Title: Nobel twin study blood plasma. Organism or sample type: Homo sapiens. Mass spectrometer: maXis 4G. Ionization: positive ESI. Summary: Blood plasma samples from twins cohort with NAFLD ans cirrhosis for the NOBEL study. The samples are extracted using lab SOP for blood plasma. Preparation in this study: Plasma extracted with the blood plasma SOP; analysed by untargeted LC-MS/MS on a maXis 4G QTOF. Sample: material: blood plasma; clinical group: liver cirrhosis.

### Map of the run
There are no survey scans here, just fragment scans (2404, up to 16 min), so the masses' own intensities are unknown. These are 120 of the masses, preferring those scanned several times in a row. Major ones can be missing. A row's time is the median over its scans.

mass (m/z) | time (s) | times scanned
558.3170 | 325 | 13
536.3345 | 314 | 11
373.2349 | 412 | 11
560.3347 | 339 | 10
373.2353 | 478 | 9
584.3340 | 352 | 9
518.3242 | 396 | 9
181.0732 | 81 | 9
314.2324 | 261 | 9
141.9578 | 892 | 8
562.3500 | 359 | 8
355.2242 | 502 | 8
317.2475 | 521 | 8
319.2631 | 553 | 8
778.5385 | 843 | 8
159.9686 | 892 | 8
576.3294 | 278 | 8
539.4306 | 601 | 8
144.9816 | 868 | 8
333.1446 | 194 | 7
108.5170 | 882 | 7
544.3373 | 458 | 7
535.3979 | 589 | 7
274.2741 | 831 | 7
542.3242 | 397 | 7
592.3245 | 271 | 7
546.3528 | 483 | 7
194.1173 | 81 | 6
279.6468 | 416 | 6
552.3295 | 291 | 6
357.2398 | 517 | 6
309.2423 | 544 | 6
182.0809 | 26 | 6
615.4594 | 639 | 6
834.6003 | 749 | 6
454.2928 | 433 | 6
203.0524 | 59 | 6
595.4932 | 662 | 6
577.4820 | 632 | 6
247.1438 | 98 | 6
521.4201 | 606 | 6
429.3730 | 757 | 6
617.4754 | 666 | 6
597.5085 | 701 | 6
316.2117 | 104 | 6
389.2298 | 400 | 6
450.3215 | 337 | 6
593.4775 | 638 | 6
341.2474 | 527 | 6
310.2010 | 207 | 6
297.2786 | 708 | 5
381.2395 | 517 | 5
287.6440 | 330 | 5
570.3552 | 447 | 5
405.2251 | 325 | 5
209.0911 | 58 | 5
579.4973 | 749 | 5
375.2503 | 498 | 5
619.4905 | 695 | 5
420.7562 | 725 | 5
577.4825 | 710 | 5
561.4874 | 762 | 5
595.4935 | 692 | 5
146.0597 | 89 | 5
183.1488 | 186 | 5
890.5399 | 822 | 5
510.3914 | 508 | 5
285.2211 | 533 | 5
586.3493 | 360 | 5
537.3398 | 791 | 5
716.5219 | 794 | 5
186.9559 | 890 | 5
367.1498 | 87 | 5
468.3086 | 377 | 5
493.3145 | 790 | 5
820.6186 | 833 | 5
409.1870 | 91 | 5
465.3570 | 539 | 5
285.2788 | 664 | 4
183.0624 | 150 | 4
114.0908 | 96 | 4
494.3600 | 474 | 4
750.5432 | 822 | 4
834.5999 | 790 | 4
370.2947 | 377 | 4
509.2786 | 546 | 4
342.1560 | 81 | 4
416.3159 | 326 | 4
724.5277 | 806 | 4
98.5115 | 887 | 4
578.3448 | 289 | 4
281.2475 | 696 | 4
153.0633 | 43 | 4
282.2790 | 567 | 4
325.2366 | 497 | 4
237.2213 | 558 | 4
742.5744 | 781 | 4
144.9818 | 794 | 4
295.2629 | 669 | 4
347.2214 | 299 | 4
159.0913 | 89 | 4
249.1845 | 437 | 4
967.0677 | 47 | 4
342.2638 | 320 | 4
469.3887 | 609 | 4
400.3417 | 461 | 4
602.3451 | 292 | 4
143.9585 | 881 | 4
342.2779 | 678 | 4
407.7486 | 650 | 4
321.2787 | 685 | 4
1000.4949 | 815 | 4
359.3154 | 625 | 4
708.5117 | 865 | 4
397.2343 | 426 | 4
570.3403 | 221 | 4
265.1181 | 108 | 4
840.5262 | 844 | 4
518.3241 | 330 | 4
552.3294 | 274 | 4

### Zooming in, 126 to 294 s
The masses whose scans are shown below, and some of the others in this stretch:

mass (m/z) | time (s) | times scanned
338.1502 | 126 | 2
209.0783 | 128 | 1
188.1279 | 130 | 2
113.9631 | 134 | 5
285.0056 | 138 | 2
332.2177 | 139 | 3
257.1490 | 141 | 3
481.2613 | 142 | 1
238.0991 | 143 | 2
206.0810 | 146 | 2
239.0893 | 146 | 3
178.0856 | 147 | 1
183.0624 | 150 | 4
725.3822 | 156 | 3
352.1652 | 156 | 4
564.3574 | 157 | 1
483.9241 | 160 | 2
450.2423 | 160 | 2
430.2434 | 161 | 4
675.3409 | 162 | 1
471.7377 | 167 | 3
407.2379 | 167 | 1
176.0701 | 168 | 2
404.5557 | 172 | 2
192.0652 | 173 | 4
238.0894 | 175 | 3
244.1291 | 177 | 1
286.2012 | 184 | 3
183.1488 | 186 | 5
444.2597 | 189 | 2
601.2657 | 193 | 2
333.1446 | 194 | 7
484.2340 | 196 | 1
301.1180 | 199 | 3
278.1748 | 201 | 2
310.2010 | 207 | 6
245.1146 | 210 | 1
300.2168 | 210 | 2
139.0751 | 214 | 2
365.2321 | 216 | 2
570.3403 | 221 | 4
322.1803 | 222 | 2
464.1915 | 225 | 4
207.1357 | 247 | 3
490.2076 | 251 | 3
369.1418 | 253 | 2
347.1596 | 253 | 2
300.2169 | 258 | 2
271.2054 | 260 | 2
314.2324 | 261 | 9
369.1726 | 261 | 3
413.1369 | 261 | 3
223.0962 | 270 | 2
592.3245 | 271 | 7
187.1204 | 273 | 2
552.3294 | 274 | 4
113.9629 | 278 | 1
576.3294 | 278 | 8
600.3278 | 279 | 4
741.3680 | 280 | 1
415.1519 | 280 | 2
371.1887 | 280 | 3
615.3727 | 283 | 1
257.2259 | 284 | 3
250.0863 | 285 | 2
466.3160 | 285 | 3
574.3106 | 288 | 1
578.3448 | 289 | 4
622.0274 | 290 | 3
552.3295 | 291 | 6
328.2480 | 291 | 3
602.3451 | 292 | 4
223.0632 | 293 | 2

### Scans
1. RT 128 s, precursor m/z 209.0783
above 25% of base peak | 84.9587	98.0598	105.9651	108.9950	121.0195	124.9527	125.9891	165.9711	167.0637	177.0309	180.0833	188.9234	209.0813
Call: Best ion formula, uncertain: C9H14NaO4+. This ion alone may not settle the call. Some main peaks are unassigned, so the spectrum may be mixed.

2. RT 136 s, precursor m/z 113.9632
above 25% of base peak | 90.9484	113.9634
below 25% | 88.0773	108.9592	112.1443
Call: Reads as iron adduct ion (FeC2H4NO+). This scan alone may not settle the call.

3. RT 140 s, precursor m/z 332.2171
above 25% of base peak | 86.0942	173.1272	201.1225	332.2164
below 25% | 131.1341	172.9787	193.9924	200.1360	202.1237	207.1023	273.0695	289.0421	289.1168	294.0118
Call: Best ion formula, uncertain: C15H30N3O5+.
Assigned peaks:
  m/z 332.2164 C15H30N3O5+ precursor
  m/z 201.1225 C9H17N2O3+
  m/z 173.1272 C8H17N2O2+
Possible structures for C15H29N3O5 [M+H]+ (probability):
  Ser-Leu-Leu, CC(C)CC(NC(=O)C(CC(C)C)NC(=O)C(N)CO)C(=O)O 15%
  Ser-Ile-Ile, CCC(C)C(NC(=O)C(NC(=O)C(N)CO)C(C)CC)C(=O)O 9%
  Ser-Leu-Ile, CCC(C)C(NC(=O)C(CC(C)C)NC(=O)C(N)CO)C(=O)O 7%
  Ser-Ile-Leu, CCC(C)C(NC(=O)C(N)CO)C(=O)NC(CC(C)C)C(=O)O 6%
  Thr-Val-Leu, CC(C)CC(NC(=O)C(NC(=O)C(N)C(C)O)C(C)C)C(=O)O 5%
  none of these 58%

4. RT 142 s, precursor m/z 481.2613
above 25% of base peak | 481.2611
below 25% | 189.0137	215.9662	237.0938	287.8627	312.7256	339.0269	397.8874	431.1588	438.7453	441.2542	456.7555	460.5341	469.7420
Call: Best ion formula, uncertain: C20H42NaO11+. This ion alone may not settle the call.

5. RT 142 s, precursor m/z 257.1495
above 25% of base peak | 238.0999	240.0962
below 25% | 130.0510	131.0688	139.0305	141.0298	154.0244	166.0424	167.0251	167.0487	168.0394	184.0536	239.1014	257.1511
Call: Best ion formula, uncertain: C12H21N2O4+. This scan alone may not settle the call. Some main peaks are unassigned, so the spectrum may be mixed.

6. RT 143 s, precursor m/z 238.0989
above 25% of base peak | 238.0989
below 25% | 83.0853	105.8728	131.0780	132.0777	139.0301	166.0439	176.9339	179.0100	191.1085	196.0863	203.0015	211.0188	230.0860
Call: Ion formula C13H17ClNO+; adduct and structure open. This scan alone may not settle the call.

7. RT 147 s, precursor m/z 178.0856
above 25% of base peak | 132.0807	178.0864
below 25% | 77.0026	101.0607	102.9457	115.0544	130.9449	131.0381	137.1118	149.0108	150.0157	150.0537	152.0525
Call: C10H12NO2+; most likely C10H11NO2 as [M+H]+. No structure assigned. This scan alone may not settle the call.
Assigned peaks:
  m/z 178.0864 C10H12NO2+ precursor
  m/z 150.0537 C8H8NO2+
  m/z 132.0807 C9H10N+
  m/z 115.0544 C9H7+
Possible structures for C10H11NO2 [M+H]+ (probability):
  1,2,3,4-tetrahydroquinoline-2-carboxylic acid, O=C(O)C1CCc2ccccc2N1 36%
  1,2,3,4-tetrahydroquinolin-2-yl formate, O=COC1CCc2ccccc2N1 4%
  none of these 60%

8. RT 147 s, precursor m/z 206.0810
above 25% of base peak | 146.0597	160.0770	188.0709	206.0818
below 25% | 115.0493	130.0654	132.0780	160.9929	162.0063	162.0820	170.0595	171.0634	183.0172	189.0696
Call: Likely Indolelactic acid, O=C(O)C(O)Cc1c[nH]c2ccccc12 or a close isomer (C11H11NO3, [M+H]+).

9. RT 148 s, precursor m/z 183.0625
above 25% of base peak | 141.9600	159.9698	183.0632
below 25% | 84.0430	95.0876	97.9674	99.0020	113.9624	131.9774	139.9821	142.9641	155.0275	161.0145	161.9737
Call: Likely inorganic or metal-containing ion. This scan alone may not settle the call.

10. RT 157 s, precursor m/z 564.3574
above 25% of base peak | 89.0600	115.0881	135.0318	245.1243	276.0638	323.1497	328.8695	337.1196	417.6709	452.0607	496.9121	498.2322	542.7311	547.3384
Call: Ion formula C24H54NO13+; adduct and structure open. This scan alone may not settle the call.

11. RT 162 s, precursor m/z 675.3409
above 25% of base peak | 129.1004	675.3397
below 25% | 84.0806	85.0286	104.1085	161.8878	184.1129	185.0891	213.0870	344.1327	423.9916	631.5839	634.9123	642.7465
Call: Fragments with one fitting formula: 85.0286 C4H5O2+, 84.0806 C5H10N+.

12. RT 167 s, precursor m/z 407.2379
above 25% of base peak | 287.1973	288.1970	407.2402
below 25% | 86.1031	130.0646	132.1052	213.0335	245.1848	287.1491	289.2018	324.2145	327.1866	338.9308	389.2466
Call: Losses from the precursor: C6H10O5 to 245.1848. Fragments with one fitting formula: 130.0646 C9H8N+.

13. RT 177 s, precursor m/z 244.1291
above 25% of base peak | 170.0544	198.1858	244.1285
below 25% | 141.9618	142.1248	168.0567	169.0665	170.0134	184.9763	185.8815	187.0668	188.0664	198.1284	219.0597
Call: Losses from the precursor: C4H8 to 188.0664.

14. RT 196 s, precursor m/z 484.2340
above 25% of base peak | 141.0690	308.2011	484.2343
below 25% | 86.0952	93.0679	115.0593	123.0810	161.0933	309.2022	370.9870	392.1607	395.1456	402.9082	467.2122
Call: Losses from the precursor: C6H8O6 to 308.2011. Fragments with one fitting formula: 141.0690 C11H9+.

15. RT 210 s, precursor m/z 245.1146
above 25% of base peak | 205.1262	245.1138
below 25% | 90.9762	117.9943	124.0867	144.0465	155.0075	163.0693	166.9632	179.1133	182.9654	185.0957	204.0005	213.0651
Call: Best ion formula, uncertain: C13H18NaO3+. This ion alone may not settle the call. Some main peaks are unassigned, so the spectrum may be mixed.

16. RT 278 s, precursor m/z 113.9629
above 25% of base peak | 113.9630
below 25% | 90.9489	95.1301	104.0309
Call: Reads as iron adduct ion (FeC2H4NO+). This scan alone may not settle the call.

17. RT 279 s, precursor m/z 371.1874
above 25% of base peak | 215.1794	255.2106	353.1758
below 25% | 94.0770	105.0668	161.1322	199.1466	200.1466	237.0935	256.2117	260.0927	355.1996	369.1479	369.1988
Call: Best ion formula, uncertain: C19H31O5S+. Some main peaks are unassigned, so the spectrum may be mixed.

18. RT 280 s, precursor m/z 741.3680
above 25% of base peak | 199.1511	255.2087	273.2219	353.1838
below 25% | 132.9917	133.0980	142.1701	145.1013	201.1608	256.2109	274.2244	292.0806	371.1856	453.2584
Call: Best ion formula, uncertain: C38H61O10S2+. This ion alone may not settle the call.

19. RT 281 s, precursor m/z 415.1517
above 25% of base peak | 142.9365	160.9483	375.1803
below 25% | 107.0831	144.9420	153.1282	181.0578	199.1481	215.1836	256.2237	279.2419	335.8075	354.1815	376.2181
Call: No confident match or formula.

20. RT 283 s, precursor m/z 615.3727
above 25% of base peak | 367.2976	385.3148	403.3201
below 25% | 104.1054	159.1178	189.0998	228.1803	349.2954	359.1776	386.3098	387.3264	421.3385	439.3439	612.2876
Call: Ion formula C32H55O11+; adduct and structure open. This scan alone may not settle the call.

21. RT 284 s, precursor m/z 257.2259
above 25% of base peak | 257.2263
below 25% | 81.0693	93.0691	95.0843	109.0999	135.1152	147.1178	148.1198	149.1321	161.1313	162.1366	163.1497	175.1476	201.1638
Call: Best ion formula, uncertain: C19H29+.
Assigned peaks:
  m/z 257.2263 C19H29+ precursor
  m/z 201.1638 C15H21+
  m/z 175.1476 C13H19+
  m/z 161.1313 C12H17+
  m/z 149.1321 C11H17+
  m/z 109.0999 C8H13+
  m/z 95.0843 C7H11+
  m/z 93.0691 C7H9+
  m/z 81.0693 C6H9+
Possible structures (probability):
  Androstenol, CC12C=CCC1C1CCC3CC(O)CCC3(C)C1CC2 as [M+H-H2O]+ 25%
  CC12CCC=C1C1CCC3CC(O)CCC3(C)C1CC2 as [M+H-H2O]+ 7%
  CC12CCCC1C1CC=C3CC(O)CCC3(C)C1CC2 as [M+H-H2O]+ 4%
  C=C1CCCCC1=CC=C1CCCC2(C)CCCC12 as [M+H]+ 3%
  none of these 61%

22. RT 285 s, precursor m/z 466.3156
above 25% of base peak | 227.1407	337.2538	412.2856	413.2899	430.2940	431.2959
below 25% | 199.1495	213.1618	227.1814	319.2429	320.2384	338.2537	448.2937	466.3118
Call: Ion formula C26H44NO6+; adduct and structure open. This scan alone may not settle the call.

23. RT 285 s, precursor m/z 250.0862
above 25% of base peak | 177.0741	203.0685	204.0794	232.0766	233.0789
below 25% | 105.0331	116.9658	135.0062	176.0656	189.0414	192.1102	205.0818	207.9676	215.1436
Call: Ion formula C16H12NO2+; adduct and structure open. Some main peaks are unassigned, so the spectrum may be mixed.

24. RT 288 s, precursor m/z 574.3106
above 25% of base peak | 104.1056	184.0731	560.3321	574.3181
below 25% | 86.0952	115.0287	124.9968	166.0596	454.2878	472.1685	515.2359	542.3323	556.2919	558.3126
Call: Best ion formula, uncertain: C26H50NNaO9P+.
Assigned peaks:
  m/z 515.2359 C23H41NaO9P+
  m/z 104.1056 C5H14NO+
  m/z 86.0952 C5H12N+

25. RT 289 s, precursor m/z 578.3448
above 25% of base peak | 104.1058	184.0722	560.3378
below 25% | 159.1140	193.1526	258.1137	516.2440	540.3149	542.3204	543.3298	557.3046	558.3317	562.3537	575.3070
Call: C28H53NO9P+; most likely C28H52NO9P as [M+H]+. No structure assigned.
Assigned peaks:
  m/z 543.3298 C28H50NO7P+•
  m/z 542.3204 C28H49NO7P+
  m/z 184.0722 C5H15NO4P+
  m/z 104.1058 C5H14NO+

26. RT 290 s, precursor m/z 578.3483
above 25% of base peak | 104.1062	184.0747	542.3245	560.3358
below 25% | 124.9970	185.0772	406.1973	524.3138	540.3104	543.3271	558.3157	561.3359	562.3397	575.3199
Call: Losses from the precursor: H2O to 560.3358, 2 H2O to 542.3245. Formula candidates: C35H48NO6+ 0.78. If C35H48NO6+: assigned product ions: 560.3358 C35H46NO5+, 542.3245 C35H44NO4+, 524.3138 C35H42NO3+, 184.0747 C12H10NO+, 104.1062 C5H14NO+.

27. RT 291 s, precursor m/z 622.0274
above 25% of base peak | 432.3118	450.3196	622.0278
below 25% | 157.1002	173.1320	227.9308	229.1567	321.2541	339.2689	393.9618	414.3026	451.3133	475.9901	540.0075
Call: Fragments with one fitting formula: 173.1320 C13H17+, 157.1002 C12H13+.

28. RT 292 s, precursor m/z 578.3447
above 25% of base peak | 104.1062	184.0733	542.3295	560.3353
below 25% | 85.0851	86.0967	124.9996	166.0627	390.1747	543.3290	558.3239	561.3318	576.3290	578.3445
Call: Likely the lipid PC 20:2;O (C28H52NO9P, [M+H]+).
Assigned peaks:
  m/z 578.3445 C28H53NO9P+ precursor
  m/z 543.3290 C28H50NO7P+•
  m/z 184.0733 C5H15NO4P+
  m/z 166.0627 C5H13NO3P+
  m/z 124.9996 C2H6O4P+
  m/z 104.1062 C5H14NO+
  m/z 86.0967 C5H12N+

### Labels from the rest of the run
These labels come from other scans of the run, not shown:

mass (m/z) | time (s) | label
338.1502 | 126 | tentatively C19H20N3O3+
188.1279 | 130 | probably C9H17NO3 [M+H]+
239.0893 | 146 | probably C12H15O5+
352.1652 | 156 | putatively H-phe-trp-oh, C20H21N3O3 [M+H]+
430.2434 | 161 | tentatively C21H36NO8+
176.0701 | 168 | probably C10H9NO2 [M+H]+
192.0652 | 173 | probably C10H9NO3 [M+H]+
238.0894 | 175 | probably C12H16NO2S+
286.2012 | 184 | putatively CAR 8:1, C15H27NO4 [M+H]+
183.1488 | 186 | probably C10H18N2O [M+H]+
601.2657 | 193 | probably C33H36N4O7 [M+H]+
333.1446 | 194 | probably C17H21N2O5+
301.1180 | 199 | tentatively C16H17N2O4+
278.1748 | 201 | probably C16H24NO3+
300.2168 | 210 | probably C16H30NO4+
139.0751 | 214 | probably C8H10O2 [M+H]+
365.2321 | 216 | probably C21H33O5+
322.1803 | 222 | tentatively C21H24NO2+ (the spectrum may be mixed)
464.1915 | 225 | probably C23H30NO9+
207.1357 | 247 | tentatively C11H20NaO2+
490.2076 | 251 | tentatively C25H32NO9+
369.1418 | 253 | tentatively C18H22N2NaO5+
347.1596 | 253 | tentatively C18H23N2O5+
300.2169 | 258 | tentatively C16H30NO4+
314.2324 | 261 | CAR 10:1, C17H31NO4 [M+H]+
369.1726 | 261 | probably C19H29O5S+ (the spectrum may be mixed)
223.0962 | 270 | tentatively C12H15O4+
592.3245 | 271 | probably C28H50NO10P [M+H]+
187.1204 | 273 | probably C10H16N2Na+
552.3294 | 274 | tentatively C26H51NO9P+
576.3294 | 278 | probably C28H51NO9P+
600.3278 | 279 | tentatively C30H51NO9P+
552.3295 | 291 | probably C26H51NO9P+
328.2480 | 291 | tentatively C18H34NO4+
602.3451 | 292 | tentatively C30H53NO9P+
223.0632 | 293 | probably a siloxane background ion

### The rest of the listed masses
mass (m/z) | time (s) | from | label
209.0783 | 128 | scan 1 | tentatively C9H14NaO4+ (the spectrum may be mixed)
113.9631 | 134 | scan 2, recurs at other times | probably an iron adduct ion (perhaps background, or a peak's tail)
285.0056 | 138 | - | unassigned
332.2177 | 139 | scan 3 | tentatively C15H30N3O5+
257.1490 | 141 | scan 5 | tentatively C12H21N2O4+ (the spectrum may be mixed)
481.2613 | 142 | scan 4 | tentatively C20H42NaO11+
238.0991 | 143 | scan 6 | probably C13H17ClNO+
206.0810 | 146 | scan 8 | likely Indolelactic acid or an isomer, C11H11NO3 [M+H]+
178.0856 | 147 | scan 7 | probably C10H11NO2 [M+H]+
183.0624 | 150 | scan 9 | probably an inorganic or metal-containing ion
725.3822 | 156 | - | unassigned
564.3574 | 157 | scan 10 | probably C24H54NO13+
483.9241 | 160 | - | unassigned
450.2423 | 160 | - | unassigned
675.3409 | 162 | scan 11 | unassigned
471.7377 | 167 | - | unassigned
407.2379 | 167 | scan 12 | unassigned
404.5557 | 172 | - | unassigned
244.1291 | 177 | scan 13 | unassigned
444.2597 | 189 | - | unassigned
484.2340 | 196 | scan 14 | unassigned
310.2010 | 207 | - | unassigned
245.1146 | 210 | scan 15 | tentatively C13H18NaO3+ (the spectrum may be mixed)
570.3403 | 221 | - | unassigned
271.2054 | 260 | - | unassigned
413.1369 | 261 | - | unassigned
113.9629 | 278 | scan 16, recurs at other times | probably an iron adduct ion (perhaps background, or a peak's tail)
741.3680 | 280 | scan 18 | tentatively C38H61O10S2+
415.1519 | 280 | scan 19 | unassigned
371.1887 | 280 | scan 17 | tentatively C19H31O5S+ (the spectrum may be mixed)
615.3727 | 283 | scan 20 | probably C32H55O11+
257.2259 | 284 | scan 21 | tentatively C19H29+
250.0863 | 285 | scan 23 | probably C16H12NO2+ (the spectrum may be mixed)
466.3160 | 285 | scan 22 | probably C26H44NO6+
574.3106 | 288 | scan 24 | tentatively C26H50NNaO9P+
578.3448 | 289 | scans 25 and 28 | likely PC 20:2;O, C28H52NO9P [M+H]+
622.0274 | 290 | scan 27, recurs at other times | unassigned (perhaps background, or a peak's tail)